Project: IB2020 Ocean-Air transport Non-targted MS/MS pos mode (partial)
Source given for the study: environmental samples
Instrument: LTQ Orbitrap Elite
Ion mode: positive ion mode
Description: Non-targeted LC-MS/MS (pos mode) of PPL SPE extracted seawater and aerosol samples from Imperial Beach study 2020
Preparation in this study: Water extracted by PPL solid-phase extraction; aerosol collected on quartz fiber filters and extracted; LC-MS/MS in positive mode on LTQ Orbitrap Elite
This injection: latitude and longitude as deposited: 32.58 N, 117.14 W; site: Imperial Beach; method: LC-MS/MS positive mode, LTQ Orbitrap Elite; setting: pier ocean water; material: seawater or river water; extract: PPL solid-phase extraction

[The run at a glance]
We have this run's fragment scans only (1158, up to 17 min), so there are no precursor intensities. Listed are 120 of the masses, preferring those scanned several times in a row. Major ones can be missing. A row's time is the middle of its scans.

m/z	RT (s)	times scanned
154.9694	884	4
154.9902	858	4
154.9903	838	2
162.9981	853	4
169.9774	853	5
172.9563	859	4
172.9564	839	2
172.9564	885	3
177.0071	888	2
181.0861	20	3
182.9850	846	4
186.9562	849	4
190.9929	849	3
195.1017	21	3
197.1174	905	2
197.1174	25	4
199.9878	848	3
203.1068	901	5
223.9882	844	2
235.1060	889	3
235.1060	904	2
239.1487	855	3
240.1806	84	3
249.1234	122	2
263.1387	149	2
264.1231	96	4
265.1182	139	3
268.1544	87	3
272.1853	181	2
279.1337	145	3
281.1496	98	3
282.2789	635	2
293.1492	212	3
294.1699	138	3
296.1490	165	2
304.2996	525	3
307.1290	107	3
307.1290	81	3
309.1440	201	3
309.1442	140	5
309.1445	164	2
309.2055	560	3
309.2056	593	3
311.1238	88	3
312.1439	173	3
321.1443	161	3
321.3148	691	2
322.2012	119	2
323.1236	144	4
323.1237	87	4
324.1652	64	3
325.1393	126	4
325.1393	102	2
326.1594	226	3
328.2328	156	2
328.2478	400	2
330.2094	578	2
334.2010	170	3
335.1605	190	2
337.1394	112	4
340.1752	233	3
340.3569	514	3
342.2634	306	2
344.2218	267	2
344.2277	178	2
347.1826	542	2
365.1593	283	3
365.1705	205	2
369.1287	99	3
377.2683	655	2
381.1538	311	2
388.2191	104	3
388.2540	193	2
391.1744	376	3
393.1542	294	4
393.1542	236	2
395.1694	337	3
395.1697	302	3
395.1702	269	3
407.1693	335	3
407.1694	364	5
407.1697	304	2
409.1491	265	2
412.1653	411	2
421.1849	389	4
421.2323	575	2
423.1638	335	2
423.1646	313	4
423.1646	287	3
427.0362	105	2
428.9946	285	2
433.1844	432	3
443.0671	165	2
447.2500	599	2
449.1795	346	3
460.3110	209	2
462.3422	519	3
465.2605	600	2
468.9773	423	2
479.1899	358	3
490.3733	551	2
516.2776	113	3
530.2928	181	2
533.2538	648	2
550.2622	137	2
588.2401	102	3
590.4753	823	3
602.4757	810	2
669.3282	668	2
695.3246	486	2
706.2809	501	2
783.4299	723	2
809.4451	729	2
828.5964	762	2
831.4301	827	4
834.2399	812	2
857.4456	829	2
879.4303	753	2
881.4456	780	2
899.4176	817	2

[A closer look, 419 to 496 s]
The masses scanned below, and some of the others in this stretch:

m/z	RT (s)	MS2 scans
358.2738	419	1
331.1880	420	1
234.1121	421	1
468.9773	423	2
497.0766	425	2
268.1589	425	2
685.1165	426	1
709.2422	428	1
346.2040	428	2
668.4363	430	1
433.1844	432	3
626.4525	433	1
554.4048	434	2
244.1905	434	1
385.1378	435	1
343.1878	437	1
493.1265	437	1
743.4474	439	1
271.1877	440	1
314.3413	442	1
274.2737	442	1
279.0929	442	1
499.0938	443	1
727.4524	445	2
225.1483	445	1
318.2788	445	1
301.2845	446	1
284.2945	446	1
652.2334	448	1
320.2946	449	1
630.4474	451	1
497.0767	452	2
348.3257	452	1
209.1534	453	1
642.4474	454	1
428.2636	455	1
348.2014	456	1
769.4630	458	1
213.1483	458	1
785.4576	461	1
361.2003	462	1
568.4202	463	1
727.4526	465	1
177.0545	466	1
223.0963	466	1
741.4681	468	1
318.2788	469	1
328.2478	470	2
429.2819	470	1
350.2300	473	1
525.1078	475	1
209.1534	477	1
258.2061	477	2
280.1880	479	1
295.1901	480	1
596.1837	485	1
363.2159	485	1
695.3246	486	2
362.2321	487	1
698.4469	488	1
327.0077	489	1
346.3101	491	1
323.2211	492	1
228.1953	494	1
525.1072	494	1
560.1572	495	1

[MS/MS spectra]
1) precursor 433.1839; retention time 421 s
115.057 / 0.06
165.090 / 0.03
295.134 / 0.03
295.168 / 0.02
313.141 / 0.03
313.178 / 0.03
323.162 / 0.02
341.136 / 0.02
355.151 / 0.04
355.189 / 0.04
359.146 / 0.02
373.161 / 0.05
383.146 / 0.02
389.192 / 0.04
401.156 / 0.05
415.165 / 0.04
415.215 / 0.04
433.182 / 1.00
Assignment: C23H29O8+; most likely C23H28O8 as [M+H]+. No structure assigned.
Fragment ions: 433.182 C23H29O8+ precursor; 383.146 C22H23O6+; 355.189 C22H27O4+; 355.151 C21H23O5+; 341.136 C20H21O5+; 323.162 C21H23O3+; 313.178 C20H25O3+; 313.141 C19H21O4+; 295.168 C20H23O2+; 165.090 C10H13O2+

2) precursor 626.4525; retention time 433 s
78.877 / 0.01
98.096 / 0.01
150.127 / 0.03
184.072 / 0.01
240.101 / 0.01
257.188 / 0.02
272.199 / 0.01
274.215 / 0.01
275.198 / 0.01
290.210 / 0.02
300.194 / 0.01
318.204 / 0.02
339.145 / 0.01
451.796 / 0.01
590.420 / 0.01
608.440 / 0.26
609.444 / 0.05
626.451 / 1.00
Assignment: Ion formula probably C37H60N3O5+.
Fragment ions: 626.451 C37H60N3O5+ precursor; 608.440 C37H58N3O4+; 318.204 C19H28NO3+; 290.210 C18H28NO2+; 274.215 C18H28NO+; 257.188 C18H25O+; 150.127 C10H16N+

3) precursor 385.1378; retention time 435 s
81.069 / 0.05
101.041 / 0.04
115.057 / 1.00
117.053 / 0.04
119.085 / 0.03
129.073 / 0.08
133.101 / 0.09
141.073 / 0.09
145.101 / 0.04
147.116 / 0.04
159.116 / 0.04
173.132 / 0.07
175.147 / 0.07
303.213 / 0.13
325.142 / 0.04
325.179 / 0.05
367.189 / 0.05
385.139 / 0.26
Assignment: Small ions: 173.132 C13H17+, 133.101 C10H13+, 81.069 C6H9+.

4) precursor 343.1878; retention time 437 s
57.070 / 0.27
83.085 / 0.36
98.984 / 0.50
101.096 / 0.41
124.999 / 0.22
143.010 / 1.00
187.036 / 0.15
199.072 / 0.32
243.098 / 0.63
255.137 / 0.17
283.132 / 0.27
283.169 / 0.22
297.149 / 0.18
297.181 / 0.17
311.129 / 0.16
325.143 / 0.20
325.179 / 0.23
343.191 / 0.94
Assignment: Candidate ion formulas, none certain: C14H32O7P+ 0.71; C19H28NaO4+ 0.12. If right, neutral C14H31O7P, [M+H]+. Under C14H32O7P+: fragment formulas: 297.181 C13H30O5P+, 243.098 C8H20O6P+, 199.072 C6H16O5P+, 187.036 C4H12O6P+, 143.010 C2H8O5P+, 124.999 C2H6O4P+, 101.096 C6H13O+, 98.984 H4O4P+, 83.085 C6H11+, 57.070 C4H9+. Losses from the precursor: CH2O2 to 297.181.

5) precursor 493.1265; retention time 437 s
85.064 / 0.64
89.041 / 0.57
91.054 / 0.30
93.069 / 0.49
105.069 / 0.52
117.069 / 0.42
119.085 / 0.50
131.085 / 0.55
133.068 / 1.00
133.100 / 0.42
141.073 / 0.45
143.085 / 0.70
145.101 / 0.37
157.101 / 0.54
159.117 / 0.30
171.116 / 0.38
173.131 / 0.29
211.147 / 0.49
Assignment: Candidate ion formulas, none certain: C22H25N2O9S+ 0.34. Small ions: 173.131 C13H17+, 171.116 C13H15+, 159.117 C12H15+, 157.101 C12H13+, 145.101 C11H13+, 143.085 C11H11+, 133.100 C10H13+, 131.085 C10H11+, 119.085 C9H11+, 117.069 C9H9+, 105.069 C8H9+, 93.069 C7H9+, 91.054 C7H7+, 85.064 C5H9O+.

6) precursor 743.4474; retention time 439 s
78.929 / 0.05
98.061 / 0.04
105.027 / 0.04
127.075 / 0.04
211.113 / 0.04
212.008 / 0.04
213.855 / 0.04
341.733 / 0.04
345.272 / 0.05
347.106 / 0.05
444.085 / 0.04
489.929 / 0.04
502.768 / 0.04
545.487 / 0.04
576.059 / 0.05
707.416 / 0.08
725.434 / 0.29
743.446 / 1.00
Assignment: Losses from the precursor: H2O to 725.434. Small ions: 127.075 C7H11O2+.

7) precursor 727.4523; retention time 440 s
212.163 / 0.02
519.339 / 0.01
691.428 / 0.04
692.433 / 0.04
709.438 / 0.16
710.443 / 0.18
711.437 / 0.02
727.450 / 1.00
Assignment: C41H63N2O9+; most likely C41H62N2O9 as [M+H]+. No structure assigned.

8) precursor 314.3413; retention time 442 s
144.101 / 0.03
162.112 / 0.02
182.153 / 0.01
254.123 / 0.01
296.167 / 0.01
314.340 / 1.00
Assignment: Ion formula probably C20H44NO+.

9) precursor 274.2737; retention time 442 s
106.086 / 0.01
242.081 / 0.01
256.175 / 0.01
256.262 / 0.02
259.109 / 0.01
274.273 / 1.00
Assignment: Ion formula C16H36NO2+; adduct and structure open.
Fragment ions: 274.273 C16H36NO2+ precursor; 256.262 C16H34NO+

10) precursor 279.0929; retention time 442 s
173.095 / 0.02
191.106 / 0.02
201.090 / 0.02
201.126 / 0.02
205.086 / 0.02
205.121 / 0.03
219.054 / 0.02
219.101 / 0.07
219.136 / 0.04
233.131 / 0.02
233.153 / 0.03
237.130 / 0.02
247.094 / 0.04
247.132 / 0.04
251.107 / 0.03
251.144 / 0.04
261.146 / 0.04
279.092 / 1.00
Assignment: Not annotated.

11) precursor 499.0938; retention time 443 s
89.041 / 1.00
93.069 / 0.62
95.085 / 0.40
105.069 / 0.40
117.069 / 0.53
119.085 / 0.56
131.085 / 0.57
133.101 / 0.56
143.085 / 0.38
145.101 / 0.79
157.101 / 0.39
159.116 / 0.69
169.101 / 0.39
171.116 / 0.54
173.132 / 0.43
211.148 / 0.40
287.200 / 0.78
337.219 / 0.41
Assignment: Small ions: 173.132 C13H17+, 171.116 C13H15+, 169.101 C13H13+, 159.116 C12H15+, 157.101 C12H13+, 145.101 C11H13+, 143.085 C11H11+, 133.101 C10H13+, 131.085 C10H11+, 119.085 C9H11+, 117.069 C9H9+, 105.069 C8H9+, 95.085 C7H11+, 93.069 C7H9+.

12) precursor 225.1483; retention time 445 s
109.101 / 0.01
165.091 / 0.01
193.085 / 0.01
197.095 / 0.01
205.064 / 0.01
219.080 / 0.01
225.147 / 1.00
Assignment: Ion formula C13H21O3+; adduct and structure open. A better scan would help confirm this.

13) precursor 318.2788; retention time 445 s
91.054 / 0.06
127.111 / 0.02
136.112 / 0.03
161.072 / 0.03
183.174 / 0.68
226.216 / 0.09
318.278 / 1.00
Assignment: Ion formula C21H36NO+; adduct and structure open.
Fragment ions: 318.278 C21H36NO+ precursor; 226.216 C14H28NO+; 183.174 C12H23O+; 136.112 C9H14N+; 91.054 C7H7+

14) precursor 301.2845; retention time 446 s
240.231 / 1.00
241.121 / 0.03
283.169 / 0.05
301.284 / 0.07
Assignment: C17H37N2O2+; most likely C17H36N2O2 as [M+H]+. No structure assigned.
Fragment ions: 301.284 C17H37N2O2+ precursor; 240.231 C15H30NO+
Structure candidates for C17H36N2O2 [M+H]+, most likely first: lauramidopropyl dimethylamine oxide, CCCCCCCCCCCC(=O)NCCC[N+](C)(C)[O-] (0.49); something else (0.51)

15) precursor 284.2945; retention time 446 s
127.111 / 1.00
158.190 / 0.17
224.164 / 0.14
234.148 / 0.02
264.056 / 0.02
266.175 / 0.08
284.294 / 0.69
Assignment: Ion formula C18H38NO+; adduct and structure open. A better scan would help confirm this.
Fragment ions: 284.294 C18H38NO+ precursor; 158.190 C10H24N+; 127.111 C8H15O+

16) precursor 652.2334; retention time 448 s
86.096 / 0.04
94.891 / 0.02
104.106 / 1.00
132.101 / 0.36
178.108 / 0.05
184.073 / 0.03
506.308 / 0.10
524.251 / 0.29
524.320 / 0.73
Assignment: Small ions: 132.101 C6H14NO2+, 104.106 C5H14NO+.

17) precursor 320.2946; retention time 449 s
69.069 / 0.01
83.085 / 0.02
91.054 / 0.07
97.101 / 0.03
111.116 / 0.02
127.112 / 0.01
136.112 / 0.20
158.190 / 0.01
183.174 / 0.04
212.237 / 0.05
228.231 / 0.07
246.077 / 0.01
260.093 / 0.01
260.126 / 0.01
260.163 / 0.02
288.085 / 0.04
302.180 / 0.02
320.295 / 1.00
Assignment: Ion formula C21H38NO+; adduct and structure open.
Fragment ions: 320.295 C21H38NO+ precursor; 228.231 C14H30NO+; 212.237 C14H30N+; 183.174 C12H23O+; 158.190 C10H24N+; 136.112 C9H14N+; 127.112 C8H15O+; 111.116 C8H15+; 97.101 C7H13+; 91.054 C7H7+; 83.085 C6H11+; 69.069 C5H9+

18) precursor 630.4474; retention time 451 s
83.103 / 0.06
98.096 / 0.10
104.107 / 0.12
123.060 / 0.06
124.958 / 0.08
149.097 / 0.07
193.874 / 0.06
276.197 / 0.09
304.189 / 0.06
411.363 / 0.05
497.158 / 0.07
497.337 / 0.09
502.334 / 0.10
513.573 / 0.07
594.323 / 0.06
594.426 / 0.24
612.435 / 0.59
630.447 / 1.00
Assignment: Ion formula probably C36H60N3O6+.
Fragment ions: 630.447 C36H60N3O6+ precursor; 612.435 C36H58N3O5+; 594.426 C36H56N3O4+; 497.337 C33H43N3O+•; 304.189 C18H26NO3+; 104.107 C5H14NO+; 98.096 C6H12N+
Structure candidates for C36H59N3O6 [M+H]+, most likely first: CCC1C=CCCC2(CC3CCC4C(C(=O)OCCCCCCCCCCCCCC(=O)[O-])C5(CCCC(C)O5)NC(=[N+]34)N2)O1 (0.26); something else (0.74)

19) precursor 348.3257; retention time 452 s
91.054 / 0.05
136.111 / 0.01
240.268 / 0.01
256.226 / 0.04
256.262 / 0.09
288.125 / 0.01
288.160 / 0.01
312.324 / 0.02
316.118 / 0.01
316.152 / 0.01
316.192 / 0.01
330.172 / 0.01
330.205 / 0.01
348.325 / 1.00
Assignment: C23H42NO+; most likely C23H42NO as [M]+. No structure assigned.
Fragment ions: 348.325 C23H42NO+ precursor; 256.262 C16H34NO+; 240.268 C16H34N+; 136.111 C9H14N+; 91.054 C7H7+
Structure candidates for C23H42NO [M]+, most likely first: CCCCCCCCCCCCC(O)C[N+](C)(C)Cc1ccccc1 (in silico) (0.07); CCCCCCCCCCCCCC(O)[N+](C)(C)Cc1ccccc1 (in silico) (0.04); benzyl-(1-hydroxytetradecan-2-yl)-dimethylazanium, CCCCCCCCCCCCC(CO)[N+](C)(C)Cc1ccccc1 (0.03); C[N+](C)(CCCCCCCCCCCCCCO)Cc1ccccc1 (in silico) (0.03); something else (0.83)

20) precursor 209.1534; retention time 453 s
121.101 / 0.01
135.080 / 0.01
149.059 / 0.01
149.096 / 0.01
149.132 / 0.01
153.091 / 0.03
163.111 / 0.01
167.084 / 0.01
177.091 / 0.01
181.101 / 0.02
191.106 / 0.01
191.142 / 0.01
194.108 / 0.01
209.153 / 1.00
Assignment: C13H21O2+; most likely C13H20O2 as [M+H]+. No structure assigned.
Fragment ions: 209.153 C13H21O2+ precursor; 191.142 C13H19O+; 163.111 C11H15O+; 153.091 C9H13O2+; 149.132 C11H17+; 149.096 C10H13O+; 135.080 C9H11O+; 121.101 C9H13+

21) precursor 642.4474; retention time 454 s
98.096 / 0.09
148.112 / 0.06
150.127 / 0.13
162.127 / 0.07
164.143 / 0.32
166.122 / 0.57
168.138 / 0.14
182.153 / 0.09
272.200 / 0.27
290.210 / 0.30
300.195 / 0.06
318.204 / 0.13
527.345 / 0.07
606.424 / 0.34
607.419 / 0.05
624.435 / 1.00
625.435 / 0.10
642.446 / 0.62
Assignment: C37H60N3O6+; most likely C37H59N3O6 as [M+H]+. No structure assigned.
Fragment ions: 642.446 C37H60N3O6+ precursor; 624.435 C37H58N3O5+; 606.424 C37H56N3O4+; 527.345 C31H47N2O5+; 318.204 C19H28NO3+; 300.195 C19H26NO2+; 290.210 C18H28NO2+; 272.200 C18H26NO+; 182.153 C11H20NO+; 168.138 C10H18NO+; 166.122 C10H16NO+; 164.143 C11H18N+; 162.127 C11H16N+; 150.127 C10H16N+; 148.112 C10H14N+; 98.096 C6H12N+

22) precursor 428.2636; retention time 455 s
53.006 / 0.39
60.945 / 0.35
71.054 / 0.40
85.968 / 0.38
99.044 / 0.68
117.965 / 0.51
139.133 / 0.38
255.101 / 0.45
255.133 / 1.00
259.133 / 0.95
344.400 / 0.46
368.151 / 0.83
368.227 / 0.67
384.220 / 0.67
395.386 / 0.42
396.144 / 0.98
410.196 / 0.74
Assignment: Ion formula probably C22H38NO7+. A better scan would help confirm this.

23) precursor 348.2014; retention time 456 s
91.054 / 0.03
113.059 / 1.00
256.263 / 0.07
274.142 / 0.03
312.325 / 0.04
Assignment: Tentatively Tetraethylene glycol dimethacrylate, C=C(C)C(=O)OCCOCCOCCOCCOC(=O)C(=C)C (C16H26O7, [M+NH4]+).
Fragment ions: 113.059 C6H9O2+
Structure candidates for C16H26O7 [M+NH4]+, most likely first: Tetraethylene glycol dimethacrylate, C=C(C)C(=O)OCCOCCOCCOCCOC(=O)C(=C)C (0.66); something else (0.34)

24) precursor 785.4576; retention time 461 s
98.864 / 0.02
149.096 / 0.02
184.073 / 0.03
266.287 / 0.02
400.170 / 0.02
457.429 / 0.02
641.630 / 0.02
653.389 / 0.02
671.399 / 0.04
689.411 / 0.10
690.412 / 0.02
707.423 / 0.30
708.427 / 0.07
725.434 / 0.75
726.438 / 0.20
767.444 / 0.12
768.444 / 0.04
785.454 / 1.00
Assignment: Losses from the precursor: H2O to 767.444, C2H4O2 to 725.434.

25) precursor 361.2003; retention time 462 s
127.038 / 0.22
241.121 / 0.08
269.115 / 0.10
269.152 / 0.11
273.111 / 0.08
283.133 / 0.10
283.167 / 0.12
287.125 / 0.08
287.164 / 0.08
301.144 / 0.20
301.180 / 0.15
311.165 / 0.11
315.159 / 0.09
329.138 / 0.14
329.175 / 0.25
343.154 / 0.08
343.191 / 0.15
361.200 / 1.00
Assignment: Ion formula C21H29O5+; adduct and structure open. A better scan would help confirm this.

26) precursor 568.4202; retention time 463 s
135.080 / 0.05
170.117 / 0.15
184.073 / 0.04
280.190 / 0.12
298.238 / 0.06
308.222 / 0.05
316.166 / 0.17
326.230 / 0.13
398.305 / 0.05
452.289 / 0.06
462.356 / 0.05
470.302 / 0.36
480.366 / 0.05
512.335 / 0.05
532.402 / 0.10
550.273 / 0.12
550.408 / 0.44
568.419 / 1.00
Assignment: Ion formula probably C32H58NO7+. A better scan would help confirm this.

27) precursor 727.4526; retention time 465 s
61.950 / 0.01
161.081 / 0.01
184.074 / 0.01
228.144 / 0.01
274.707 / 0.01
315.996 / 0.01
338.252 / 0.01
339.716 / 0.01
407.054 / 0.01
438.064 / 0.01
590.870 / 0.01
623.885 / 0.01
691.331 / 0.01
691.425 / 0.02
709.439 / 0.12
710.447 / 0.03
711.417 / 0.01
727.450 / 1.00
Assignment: C41H63N2O9+; most likely C41H62N2O9 as [M+H]+. No structure assigned. A better scan would help confirm this.
Fragment ions: 727.450 C41H63N2O9+ precursor; 711.417 C40H59N2O9+; 710.447 C41H62N2O8+•; 709.439 C41H61N2O8+; 338.252 C16H36NO6+; 161.081 C7H13O4+

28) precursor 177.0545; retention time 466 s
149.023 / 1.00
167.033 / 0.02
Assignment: Tentatively Monoethyl phthalate, CCOC(=O)c1ccccc1C(=O)O (C10H10O4, [M+H-H2O]+).
Fragment ions: 149.023 C8H5O3+
Structure candidates for C10H10O4 [M+H-H2O]+, most likely first: Monoethyl phthalate, CCOC(=O)c1ccccc1C(=O)O (0.63); something else (0.37)

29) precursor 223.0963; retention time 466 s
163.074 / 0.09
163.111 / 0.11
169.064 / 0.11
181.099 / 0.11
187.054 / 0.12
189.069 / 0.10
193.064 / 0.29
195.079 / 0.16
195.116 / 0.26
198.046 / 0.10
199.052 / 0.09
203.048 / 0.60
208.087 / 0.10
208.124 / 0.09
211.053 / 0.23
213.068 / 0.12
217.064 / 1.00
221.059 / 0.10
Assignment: Ion formula C12H15O4+; adduct and structure open. A better scan would help confirm this.

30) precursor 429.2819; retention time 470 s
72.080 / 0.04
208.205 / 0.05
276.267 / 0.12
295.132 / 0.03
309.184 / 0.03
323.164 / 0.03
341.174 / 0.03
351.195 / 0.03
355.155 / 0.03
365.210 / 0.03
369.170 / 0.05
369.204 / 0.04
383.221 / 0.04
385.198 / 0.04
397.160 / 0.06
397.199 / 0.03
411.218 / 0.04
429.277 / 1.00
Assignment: Small ions: 72.080 C4H10N+.

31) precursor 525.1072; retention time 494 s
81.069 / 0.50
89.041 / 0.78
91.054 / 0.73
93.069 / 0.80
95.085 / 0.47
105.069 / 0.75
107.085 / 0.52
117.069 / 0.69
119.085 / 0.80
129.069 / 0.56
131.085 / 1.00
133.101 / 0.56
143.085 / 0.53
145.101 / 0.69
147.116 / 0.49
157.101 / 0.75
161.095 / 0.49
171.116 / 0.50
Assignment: Candidate ion formulas, none certain: C19H25O17+ 0.82. Under C19H25O17+: fragment formulas: 171.116 C13H15+, 161.095 C11H13O+, 157.101 C12H13+, 147.116 C11H15+, 145.101 C11H13+, 143.085 C11H11+, 133.101 C10H13+, 131.085 C10H11+, 129.069 C10H9+, 119.085 C9H11+, 117.069 C9H9+, 107.085 C8H11+, 105.069 C8H9+, 95.085 C7H11+, 93.069 C7H9+, 91.054 C7H7+, 81.069 C6H9+.

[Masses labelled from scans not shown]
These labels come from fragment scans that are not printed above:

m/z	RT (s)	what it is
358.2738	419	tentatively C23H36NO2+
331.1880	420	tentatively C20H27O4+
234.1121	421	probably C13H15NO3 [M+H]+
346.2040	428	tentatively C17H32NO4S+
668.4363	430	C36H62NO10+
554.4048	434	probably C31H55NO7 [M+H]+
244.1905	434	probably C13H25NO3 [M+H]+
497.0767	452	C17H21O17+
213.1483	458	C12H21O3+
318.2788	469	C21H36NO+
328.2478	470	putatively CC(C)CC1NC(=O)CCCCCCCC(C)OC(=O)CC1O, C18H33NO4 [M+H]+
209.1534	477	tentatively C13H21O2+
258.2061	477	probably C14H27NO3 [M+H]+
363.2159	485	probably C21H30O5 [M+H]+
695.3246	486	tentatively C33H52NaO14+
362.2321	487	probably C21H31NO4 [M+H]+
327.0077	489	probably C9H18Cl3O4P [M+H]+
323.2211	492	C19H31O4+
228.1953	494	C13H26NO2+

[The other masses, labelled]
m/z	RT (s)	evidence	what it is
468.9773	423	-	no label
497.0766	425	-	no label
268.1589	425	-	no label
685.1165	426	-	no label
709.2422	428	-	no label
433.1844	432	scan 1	probably C23H28O8 [M+H]+
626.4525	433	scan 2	tentatively C37H60N3O5+
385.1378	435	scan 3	no label
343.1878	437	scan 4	no label
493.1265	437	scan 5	no label
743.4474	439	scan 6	no label
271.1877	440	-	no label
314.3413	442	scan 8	tentatively C20H44NO+
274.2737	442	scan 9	C16H36NO2+
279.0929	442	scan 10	no label
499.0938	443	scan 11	no label
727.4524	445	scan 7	probably C41H62N2O9 [M+H]+
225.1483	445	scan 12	probably C13H21O3+
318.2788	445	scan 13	C21H36NO+
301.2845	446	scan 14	probably C17H36N2O2 [M+H]+
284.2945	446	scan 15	probably C18H38NO+
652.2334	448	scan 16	no label
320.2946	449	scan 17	C21H38NO+
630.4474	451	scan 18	tentatively C36H60N3O6+
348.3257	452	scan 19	probably C23H42NO [M]+
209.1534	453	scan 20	probably C13H20O2 [M+H]+
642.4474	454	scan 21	probably C37H59N3O6 [M+H]+
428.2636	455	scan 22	tentatively C22H38NO7+
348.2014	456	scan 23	tentatively Tetraethylene glycol dimethacrylate, C16H26O7 [M+NH4]+, usually a lab contaminant
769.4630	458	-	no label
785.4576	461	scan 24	no label
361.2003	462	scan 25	probably C21H29O5+
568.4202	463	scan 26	tentatively C32H58NO7+
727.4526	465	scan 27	probably C41H62N2O9 [M+H]+
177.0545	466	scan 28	tentatively Monoethyl phthalate, C10H10O4 [M+H-H2O]+, usually a lab contaminant
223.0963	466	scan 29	probably C12H15O4+
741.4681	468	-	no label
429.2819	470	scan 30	no label
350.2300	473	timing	probably [M+Na]+ of the molecule that gives 328.2478 (putatively CC(C)CC1NC(=O)CCCCCCCC(C)OC(=O)CC1O)
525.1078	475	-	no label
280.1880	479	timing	probably [M+Na]+ of the molecule that gives 258.2061 (C14H27NO3)
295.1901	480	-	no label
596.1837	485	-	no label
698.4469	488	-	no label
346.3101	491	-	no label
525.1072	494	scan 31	no label
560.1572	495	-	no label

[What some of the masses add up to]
- At 470 s, 2 masses probably come from one molecule, putatively CC(C)CC1NC(=O)CCCCCCCC(C)OC(=O)CC1O (C18H33NO4): 328.2478 [M+H]+ and 350.2300 [M+Na]+.
- At 477 s, 2 masses probably come from one molecule, C14H27NO3: 258.2061 [M+H]+ and 280.1880 [M+Na]+.